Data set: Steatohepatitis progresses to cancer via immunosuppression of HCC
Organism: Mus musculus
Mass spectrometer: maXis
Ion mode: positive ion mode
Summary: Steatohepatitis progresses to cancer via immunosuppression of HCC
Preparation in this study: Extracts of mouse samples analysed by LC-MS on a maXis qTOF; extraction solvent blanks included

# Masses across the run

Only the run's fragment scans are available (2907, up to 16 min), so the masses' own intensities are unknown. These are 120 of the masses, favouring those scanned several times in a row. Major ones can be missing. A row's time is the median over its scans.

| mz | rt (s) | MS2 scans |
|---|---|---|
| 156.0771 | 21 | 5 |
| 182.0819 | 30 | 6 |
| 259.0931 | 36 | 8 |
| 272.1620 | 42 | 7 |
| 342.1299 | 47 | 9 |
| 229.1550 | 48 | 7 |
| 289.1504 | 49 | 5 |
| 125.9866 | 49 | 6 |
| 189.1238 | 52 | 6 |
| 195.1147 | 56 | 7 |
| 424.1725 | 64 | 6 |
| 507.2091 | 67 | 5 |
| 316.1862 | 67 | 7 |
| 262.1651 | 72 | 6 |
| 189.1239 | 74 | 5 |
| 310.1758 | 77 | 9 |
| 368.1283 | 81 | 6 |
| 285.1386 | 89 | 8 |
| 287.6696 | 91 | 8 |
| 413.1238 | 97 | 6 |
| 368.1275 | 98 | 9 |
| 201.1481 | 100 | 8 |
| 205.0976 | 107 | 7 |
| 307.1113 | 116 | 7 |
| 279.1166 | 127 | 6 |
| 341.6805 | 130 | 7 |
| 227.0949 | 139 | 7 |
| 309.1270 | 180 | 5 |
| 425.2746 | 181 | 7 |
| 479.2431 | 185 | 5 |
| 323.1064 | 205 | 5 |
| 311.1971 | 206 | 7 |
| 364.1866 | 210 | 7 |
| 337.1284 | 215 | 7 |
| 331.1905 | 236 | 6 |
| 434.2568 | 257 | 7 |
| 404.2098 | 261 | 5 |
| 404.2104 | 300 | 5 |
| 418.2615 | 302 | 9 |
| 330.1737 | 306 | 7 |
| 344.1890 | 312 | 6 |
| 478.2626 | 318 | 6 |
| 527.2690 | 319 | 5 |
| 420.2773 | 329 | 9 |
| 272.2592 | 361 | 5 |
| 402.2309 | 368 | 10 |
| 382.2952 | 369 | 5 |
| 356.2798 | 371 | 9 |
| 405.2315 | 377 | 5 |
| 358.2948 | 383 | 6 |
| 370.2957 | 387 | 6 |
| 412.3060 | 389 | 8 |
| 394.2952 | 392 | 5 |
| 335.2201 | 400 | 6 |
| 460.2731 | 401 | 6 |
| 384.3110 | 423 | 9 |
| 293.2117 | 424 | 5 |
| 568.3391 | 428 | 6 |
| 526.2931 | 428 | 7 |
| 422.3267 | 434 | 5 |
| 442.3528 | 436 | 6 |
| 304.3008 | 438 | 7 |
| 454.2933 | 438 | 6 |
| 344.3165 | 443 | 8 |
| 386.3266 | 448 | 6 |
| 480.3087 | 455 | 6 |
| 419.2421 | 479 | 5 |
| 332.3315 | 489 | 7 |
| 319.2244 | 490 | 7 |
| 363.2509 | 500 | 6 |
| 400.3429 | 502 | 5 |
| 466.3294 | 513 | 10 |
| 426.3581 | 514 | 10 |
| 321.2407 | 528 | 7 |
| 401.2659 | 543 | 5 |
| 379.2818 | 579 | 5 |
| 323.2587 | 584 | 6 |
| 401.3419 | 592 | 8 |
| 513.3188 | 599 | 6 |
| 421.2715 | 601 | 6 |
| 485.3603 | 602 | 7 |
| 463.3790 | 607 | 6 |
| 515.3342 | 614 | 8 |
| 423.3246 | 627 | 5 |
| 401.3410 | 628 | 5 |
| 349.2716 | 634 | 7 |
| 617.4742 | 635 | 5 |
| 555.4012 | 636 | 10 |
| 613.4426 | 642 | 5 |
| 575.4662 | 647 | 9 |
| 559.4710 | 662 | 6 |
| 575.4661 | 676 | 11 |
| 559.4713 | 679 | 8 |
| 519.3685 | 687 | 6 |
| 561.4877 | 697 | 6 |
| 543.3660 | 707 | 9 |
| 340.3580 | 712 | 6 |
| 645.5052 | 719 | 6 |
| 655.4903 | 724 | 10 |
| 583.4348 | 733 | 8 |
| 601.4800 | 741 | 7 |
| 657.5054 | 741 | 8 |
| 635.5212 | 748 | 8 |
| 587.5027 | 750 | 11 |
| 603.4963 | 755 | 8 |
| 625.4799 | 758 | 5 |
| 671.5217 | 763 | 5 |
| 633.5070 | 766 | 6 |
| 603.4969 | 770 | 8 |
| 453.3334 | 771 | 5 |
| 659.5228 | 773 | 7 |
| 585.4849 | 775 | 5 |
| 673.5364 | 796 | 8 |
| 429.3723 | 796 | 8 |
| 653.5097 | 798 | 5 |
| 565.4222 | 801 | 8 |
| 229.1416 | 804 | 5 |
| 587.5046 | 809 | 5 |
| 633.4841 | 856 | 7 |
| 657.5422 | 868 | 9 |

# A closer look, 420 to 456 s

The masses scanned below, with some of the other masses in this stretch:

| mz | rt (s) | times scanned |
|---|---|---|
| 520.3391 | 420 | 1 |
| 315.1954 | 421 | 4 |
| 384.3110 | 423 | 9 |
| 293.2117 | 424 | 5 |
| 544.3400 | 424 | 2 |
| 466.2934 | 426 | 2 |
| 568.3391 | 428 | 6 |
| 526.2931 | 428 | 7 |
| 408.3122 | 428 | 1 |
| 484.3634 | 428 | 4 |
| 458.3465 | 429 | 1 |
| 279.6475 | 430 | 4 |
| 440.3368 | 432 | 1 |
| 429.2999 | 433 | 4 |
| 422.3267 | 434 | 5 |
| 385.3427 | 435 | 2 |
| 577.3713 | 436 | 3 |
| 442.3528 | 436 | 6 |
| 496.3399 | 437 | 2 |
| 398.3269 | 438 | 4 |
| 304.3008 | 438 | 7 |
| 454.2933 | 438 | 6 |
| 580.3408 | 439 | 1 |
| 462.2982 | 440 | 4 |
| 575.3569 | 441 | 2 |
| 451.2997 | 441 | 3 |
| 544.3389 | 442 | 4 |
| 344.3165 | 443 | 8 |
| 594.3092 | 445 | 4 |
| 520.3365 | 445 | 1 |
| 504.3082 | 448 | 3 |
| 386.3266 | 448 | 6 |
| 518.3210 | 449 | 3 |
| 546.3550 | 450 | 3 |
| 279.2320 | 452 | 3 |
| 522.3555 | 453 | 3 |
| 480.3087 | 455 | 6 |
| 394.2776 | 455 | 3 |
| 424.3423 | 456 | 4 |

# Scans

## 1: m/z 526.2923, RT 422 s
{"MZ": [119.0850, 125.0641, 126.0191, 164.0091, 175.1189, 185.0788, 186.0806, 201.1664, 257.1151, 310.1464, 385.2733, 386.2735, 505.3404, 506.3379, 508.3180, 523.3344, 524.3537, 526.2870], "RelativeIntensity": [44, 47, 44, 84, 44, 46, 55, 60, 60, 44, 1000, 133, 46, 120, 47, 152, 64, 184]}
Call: Fragments are those of a lysophosphatidylethanolamine. Mass fits LPE 22:6, C27H44NO7P, as [M+H]+.
Annotated peaks:
- 526.2870: C27H45NO7P+ precursor
- 385.2733: C25H37O3+
- 185.0788: C9H13O4+
- 164.0091: C4H7NO4P+
- 126.0191: C5H4NO3+
- 119.0850: C9H11+

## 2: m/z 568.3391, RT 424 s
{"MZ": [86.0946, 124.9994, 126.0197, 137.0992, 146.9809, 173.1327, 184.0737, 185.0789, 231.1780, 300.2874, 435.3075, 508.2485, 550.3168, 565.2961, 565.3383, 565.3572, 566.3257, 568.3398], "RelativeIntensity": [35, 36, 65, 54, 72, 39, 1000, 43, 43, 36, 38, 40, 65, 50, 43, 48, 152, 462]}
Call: Composition C30H51NO7P+; not identified further. Estimated probability 0.99. Likely class: Glycerophospholipids.
Annotated peaks:
- 568.3398: C30H51NO7P+ precursor
- 126.0197: C5H4NO3+

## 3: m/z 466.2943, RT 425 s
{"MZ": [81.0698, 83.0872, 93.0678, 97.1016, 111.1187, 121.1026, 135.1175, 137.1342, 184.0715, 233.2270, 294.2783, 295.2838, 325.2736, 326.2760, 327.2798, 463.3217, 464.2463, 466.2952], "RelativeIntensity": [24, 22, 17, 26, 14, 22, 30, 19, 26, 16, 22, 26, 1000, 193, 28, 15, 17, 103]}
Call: Lipid: LPE 17:1 (C22H44NO7P, [M+H]+).
Annotated peaks:
- 325.2736: C20H37O3+

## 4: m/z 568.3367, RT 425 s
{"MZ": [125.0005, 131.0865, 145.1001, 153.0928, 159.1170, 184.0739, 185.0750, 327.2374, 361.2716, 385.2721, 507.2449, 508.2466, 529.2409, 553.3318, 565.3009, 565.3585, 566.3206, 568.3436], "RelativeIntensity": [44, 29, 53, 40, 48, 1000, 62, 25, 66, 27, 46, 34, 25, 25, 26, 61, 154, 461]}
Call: Composition C30H51NO7P+; not identified further. Estimated probability 0.99.
Annotated peaks:
- 568.3436: C30H51NO7P+ precursor
- 361.2716: C23H37O3+
- 159.1170: C12H15+
- 145.1001: C11H13+
- 125.0005: C2H6O4P+

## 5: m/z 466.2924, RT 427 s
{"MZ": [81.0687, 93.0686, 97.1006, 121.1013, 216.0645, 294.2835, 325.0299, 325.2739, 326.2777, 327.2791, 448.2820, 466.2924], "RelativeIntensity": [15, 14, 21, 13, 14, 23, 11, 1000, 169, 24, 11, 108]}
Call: LPE 17:1, C22H44NO7P, [M+H]+; lysophosphatidylethanolamine by its class-specific fragments.
Annotated peaks:
- 466.2924: C22H45NO7P+ precursor
- 325.2739: C20H37O3+

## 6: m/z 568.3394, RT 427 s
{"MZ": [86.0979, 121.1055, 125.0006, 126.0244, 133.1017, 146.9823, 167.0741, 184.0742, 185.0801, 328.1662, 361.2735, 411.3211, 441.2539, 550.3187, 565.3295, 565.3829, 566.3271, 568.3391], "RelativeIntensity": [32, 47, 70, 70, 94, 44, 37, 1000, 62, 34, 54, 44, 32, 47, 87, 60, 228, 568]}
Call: Composition C30H51NO7P+; not identified further. Estimated probability 0.99.
Annotated peaks:
- 568.3391: C30H51NO7P+ precursor
- 361.2735: C23H37O3+
- 146.9823: C4H4O4P+
- 133.1017: C10H13+
- 125.0006: C2H6O4P+

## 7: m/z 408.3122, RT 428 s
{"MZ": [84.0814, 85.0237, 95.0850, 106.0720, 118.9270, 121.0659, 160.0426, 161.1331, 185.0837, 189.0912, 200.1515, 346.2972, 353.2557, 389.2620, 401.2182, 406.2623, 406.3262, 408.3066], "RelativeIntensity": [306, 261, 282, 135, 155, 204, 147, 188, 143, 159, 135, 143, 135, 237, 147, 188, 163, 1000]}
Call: Best ion formula, uncertain: C24H42NO4+. This scan alone may not settle the call.

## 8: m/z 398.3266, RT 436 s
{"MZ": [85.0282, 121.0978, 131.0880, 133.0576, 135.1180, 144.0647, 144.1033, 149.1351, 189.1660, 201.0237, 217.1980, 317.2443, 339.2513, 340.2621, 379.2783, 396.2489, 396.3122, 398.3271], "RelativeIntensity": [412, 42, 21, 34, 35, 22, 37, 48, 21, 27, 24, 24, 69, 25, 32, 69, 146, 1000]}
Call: Lipid: CAR 16:1 (C23H43NO4, [M+H]+).
Annotated peaks:
- 398.3271: C23H44NO4+ precursor
- 339.2513: C20H35O4+ loss of C3H9N
- 317.2443: C21H33O2+
- 144.1033: C7H14NO2+
- 144.0647: C6H10NO3+
- 135.1180: C10H15+
- 85.0282: C4H5O2+

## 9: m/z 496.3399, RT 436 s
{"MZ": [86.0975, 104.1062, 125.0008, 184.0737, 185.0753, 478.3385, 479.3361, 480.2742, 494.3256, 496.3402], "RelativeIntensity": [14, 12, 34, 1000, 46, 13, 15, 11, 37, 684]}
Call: Composition C24H51NO7P+; not identified further. Estimated probability 0.99.

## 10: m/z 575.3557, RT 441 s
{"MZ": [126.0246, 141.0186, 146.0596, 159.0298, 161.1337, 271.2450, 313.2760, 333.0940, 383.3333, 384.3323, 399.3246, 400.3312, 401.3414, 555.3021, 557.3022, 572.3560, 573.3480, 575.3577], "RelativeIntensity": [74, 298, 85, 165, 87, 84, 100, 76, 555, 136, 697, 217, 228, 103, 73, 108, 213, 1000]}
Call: Neutral losses: C6H8O6 to 399.3246.

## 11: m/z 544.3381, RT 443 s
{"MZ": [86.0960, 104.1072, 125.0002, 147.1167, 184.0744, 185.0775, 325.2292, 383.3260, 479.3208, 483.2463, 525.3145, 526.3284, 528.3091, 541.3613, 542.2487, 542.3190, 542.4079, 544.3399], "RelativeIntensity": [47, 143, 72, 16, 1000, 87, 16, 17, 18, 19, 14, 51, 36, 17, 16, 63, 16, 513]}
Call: Lipid: LPC 20:4 (C28H50NO7P, [M+H]+).
Annotated peaks:
- 544.3399: C28H51NO7P+ precursor
- 526.3284: C28H49NO6P+ loss of H2O
- 125.0002: C2H6O4P+
- 104.1072: C5H14NO+
- 86.0960: C5H12N+

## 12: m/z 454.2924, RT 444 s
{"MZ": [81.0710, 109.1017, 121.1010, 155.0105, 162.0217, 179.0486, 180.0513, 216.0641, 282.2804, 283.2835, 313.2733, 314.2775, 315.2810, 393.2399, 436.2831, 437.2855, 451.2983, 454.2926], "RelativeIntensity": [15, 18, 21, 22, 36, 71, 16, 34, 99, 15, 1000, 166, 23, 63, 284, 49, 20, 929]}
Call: Level 3: LPE 16:0 | C21H44NO7P | [M+H]+. Branching and the place of the chain on the backbone are not determined.
Annotated peaks:
- 454.2926: C21H45NO7P+ precursor
- 436.2831: C21H43NO6P+ loss of H2O
- 393.2399: C19H38O6P+ loss of C2H7NO
- 313.2733: C19H37O3+
- 282.2804: C18H36NO+

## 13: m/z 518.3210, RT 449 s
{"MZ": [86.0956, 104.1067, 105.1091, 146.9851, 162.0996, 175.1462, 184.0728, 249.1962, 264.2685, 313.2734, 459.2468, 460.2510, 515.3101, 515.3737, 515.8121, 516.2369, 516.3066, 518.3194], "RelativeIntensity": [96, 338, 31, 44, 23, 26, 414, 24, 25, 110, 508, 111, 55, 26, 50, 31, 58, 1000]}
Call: Probably LPC 16:0, C24H50NO7P, as [M+Na]+. Estimated probability 0.87.
Annotated peaks:
- 518.3194: C24H50NNaO7P+ precursor
- 459.2468: C21H41NaO7P+ loss of C3H9N
- 313.2734: C19H37O3+
- 146.9851: C4H4O4P+
- 104.1067: C5H14NO+
- 86.0956: C5H12N+

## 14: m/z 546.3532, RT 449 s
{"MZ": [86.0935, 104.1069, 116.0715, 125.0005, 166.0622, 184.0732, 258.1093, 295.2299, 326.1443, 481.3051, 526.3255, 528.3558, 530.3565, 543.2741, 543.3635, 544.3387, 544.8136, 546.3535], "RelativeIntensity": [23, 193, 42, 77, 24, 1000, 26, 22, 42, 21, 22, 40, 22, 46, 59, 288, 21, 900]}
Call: LPC 20:3, C28H52NO7P, [M+H]+; lysophosphatidylcholine by its class-specific fragments.
Annotated peaks:
- 546.3535: C28H53NO7P+ precursor
- 184.0732: C5H15NO4P+
- 125.0005: C2H6O4P+
- 116.0715: C5H10NO2+
- 104.1069: C5H14NO+

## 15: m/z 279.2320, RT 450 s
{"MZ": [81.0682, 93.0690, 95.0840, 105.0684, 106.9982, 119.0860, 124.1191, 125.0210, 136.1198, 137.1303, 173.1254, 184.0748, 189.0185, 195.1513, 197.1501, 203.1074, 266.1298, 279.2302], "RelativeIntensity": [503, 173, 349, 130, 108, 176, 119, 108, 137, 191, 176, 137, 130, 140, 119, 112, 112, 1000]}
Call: By mass alone: 119.0860 C9H11+.

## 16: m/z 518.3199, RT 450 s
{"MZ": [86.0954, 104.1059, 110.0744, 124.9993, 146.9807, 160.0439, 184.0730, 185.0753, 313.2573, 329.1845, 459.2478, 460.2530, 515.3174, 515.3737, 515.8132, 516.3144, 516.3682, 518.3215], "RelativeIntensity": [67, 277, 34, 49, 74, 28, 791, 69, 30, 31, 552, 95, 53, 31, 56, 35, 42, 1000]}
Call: Composition C24H50NNaO7P+; not identified further. Estimated probability 1.00.
Annotated peaks:
- 518.3215: C24H50NNaO7P+ precursor
- 459.2478: C21H41NaO7P+ loss of C3H9N
- 146.9807: C2H5NaO4P+
- 104.1059: C5H14NO+
- 86.0954: C5H12N+

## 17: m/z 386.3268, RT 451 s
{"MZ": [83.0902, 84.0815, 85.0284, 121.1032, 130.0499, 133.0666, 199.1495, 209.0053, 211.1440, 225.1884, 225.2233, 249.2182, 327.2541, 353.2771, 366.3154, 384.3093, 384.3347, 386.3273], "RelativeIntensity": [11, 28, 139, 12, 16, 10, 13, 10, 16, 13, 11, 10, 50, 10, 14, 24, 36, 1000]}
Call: Best ion formula, uncertain: C22H44NO4+. Estimated probability 0.66.
Annotated peaks:
- 386.3273: C22H44NO4+ precursor
- 327.2541: C19H35O4+ loss of C3H9N
- 225.2233: C15H29O+
- 199.1495: C15H19+
- 130.0499: C5H8NO3+
- 85.0284: C4H5O2+
- 84.0815: C5H10N+

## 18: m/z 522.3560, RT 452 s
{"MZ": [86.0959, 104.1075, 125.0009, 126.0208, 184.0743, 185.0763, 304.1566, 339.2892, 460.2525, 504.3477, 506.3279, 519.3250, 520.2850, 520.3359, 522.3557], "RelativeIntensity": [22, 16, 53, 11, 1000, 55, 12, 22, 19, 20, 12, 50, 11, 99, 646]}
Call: Composition C26H53NO7P+; not identified further. Estimated probability 1.00.
Annotated peaks:
- 522.3557: C26H53NO7P+ precursor
- 125.0009: C2H6O4P+

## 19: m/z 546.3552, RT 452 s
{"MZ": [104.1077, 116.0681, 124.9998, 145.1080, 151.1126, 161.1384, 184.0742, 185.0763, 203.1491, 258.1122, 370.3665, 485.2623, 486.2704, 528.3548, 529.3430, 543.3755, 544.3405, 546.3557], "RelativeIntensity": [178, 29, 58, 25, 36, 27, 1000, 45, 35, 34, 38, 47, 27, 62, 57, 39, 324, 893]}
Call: Tentatively the lipid LPC 20:3 (C28H52NO7P, [M+H]+). Estimated probability 0.58.
Annotated peaks:
- 546.3557: C28H53NO7P+ precursor
- 124.9998: C2H6O4P+
- 104.1077: C5H14NO+

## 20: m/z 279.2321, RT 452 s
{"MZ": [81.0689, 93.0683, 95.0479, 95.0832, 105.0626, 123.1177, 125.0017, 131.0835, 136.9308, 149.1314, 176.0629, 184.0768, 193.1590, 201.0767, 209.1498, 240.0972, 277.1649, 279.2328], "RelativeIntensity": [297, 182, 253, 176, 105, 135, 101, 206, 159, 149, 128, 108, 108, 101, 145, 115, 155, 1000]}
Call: By mass alone: 123.1177 C9H15+.

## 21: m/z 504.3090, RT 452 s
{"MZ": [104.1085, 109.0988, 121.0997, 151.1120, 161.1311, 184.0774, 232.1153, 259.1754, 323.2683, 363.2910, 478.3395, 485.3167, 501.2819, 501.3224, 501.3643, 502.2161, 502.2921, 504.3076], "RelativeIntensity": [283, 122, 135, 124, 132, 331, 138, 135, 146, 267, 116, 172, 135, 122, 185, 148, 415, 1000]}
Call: Composition C25H47NO7P+; not identified further. This scan alone may not settle the call.

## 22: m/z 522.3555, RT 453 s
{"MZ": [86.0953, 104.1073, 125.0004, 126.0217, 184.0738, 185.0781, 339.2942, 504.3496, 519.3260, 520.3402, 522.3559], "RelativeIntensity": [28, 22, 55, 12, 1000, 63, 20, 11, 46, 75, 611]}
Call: LPC 18:1, C26H52NO7P, [M+H]+; lysophosphatidylcholine by its class-specific fragments.
Annotated peaks:
- 522.3559: C26H53NO7P+ precursor
- 125.0004: C2H6O4P+

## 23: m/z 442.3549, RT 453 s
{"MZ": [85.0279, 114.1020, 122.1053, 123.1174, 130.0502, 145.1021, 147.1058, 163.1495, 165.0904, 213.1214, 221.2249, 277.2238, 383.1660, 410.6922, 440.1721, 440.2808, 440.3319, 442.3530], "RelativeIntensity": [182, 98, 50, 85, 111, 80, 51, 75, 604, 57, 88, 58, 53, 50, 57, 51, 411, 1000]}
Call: By mass alone: 163.1495 C12H19+, 123.1174 C9H15+. Ranked ion formulas (unconfirmed): C25H48NO5+, score 0.32.

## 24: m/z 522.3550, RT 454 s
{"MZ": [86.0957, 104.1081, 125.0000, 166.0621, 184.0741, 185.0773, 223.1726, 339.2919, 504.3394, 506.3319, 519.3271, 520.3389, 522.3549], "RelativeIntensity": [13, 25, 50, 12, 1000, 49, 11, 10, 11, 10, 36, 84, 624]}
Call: Fragments are those of a lysophosphatidylcholine. Mass fits LPC 18:1, C26H52NO7P, as [M+H]+.
Annotated peaks:
- 522.3549: C26H53NO7P+ precursor
- 125.0000: C2H6O4P+

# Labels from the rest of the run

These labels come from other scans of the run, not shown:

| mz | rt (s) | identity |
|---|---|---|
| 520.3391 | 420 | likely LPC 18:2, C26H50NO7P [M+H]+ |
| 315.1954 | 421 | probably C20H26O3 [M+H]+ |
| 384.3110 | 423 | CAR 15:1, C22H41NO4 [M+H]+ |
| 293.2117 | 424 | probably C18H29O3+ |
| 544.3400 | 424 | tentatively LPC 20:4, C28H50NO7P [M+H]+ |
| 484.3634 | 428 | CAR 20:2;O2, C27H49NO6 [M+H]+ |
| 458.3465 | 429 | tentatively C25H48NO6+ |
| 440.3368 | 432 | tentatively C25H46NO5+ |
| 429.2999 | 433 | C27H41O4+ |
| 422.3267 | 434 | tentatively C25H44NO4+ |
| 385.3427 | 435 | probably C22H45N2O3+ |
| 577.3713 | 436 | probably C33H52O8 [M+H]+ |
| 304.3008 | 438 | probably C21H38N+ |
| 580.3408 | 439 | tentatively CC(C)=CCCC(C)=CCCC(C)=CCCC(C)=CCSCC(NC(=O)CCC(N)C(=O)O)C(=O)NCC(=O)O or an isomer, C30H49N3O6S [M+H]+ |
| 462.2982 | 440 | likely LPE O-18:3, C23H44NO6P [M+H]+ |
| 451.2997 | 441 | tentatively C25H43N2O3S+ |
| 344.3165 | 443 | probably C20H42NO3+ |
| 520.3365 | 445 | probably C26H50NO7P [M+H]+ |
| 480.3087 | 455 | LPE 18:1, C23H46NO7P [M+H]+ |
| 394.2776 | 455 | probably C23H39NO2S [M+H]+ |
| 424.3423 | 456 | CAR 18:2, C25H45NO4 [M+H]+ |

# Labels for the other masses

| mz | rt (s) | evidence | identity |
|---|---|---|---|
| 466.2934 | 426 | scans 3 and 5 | LPE 17:1, C22H44NO7P [M+H]+ |
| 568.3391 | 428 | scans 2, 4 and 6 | C30H51NO7P+ |
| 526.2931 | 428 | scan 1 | LPE 22:6, C27H44NO7P [M+H]+ |
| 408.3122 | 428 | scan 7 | tentatively C24H42NO4+ |
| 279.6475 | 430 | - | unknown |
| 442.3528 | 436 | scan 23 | unknown |
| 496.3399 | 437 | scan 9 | C24H51NO7P+ |
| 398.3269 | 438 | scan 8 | CAR 16:1, C23H43NO4 [M+H]+ |
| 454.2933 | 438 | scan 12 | LPE 16:0, C21H44NO7P [M+H]+ |
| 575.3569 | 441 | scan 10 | unknown |
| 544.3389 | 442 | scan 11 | LPC 20:4, C28H50NO7P [M+H]+ |
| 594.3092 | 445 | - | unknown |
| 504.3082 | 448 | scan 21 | probably C25H47NO7P+ |
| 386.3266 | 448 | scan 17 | tentatively C22H44NO4+ |
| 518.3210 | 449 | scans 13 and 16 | likely LPC 16:0, C24H50NO7P [M+Na]+ |
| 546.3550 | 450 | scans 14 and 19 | LPC 20:3, C28H52NO7P [M+H]+ |
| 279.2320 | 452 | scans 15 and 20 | unknown |
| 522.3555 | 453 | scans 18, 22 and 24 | LPC 18:1, C26H52NO7P [M+H]+ |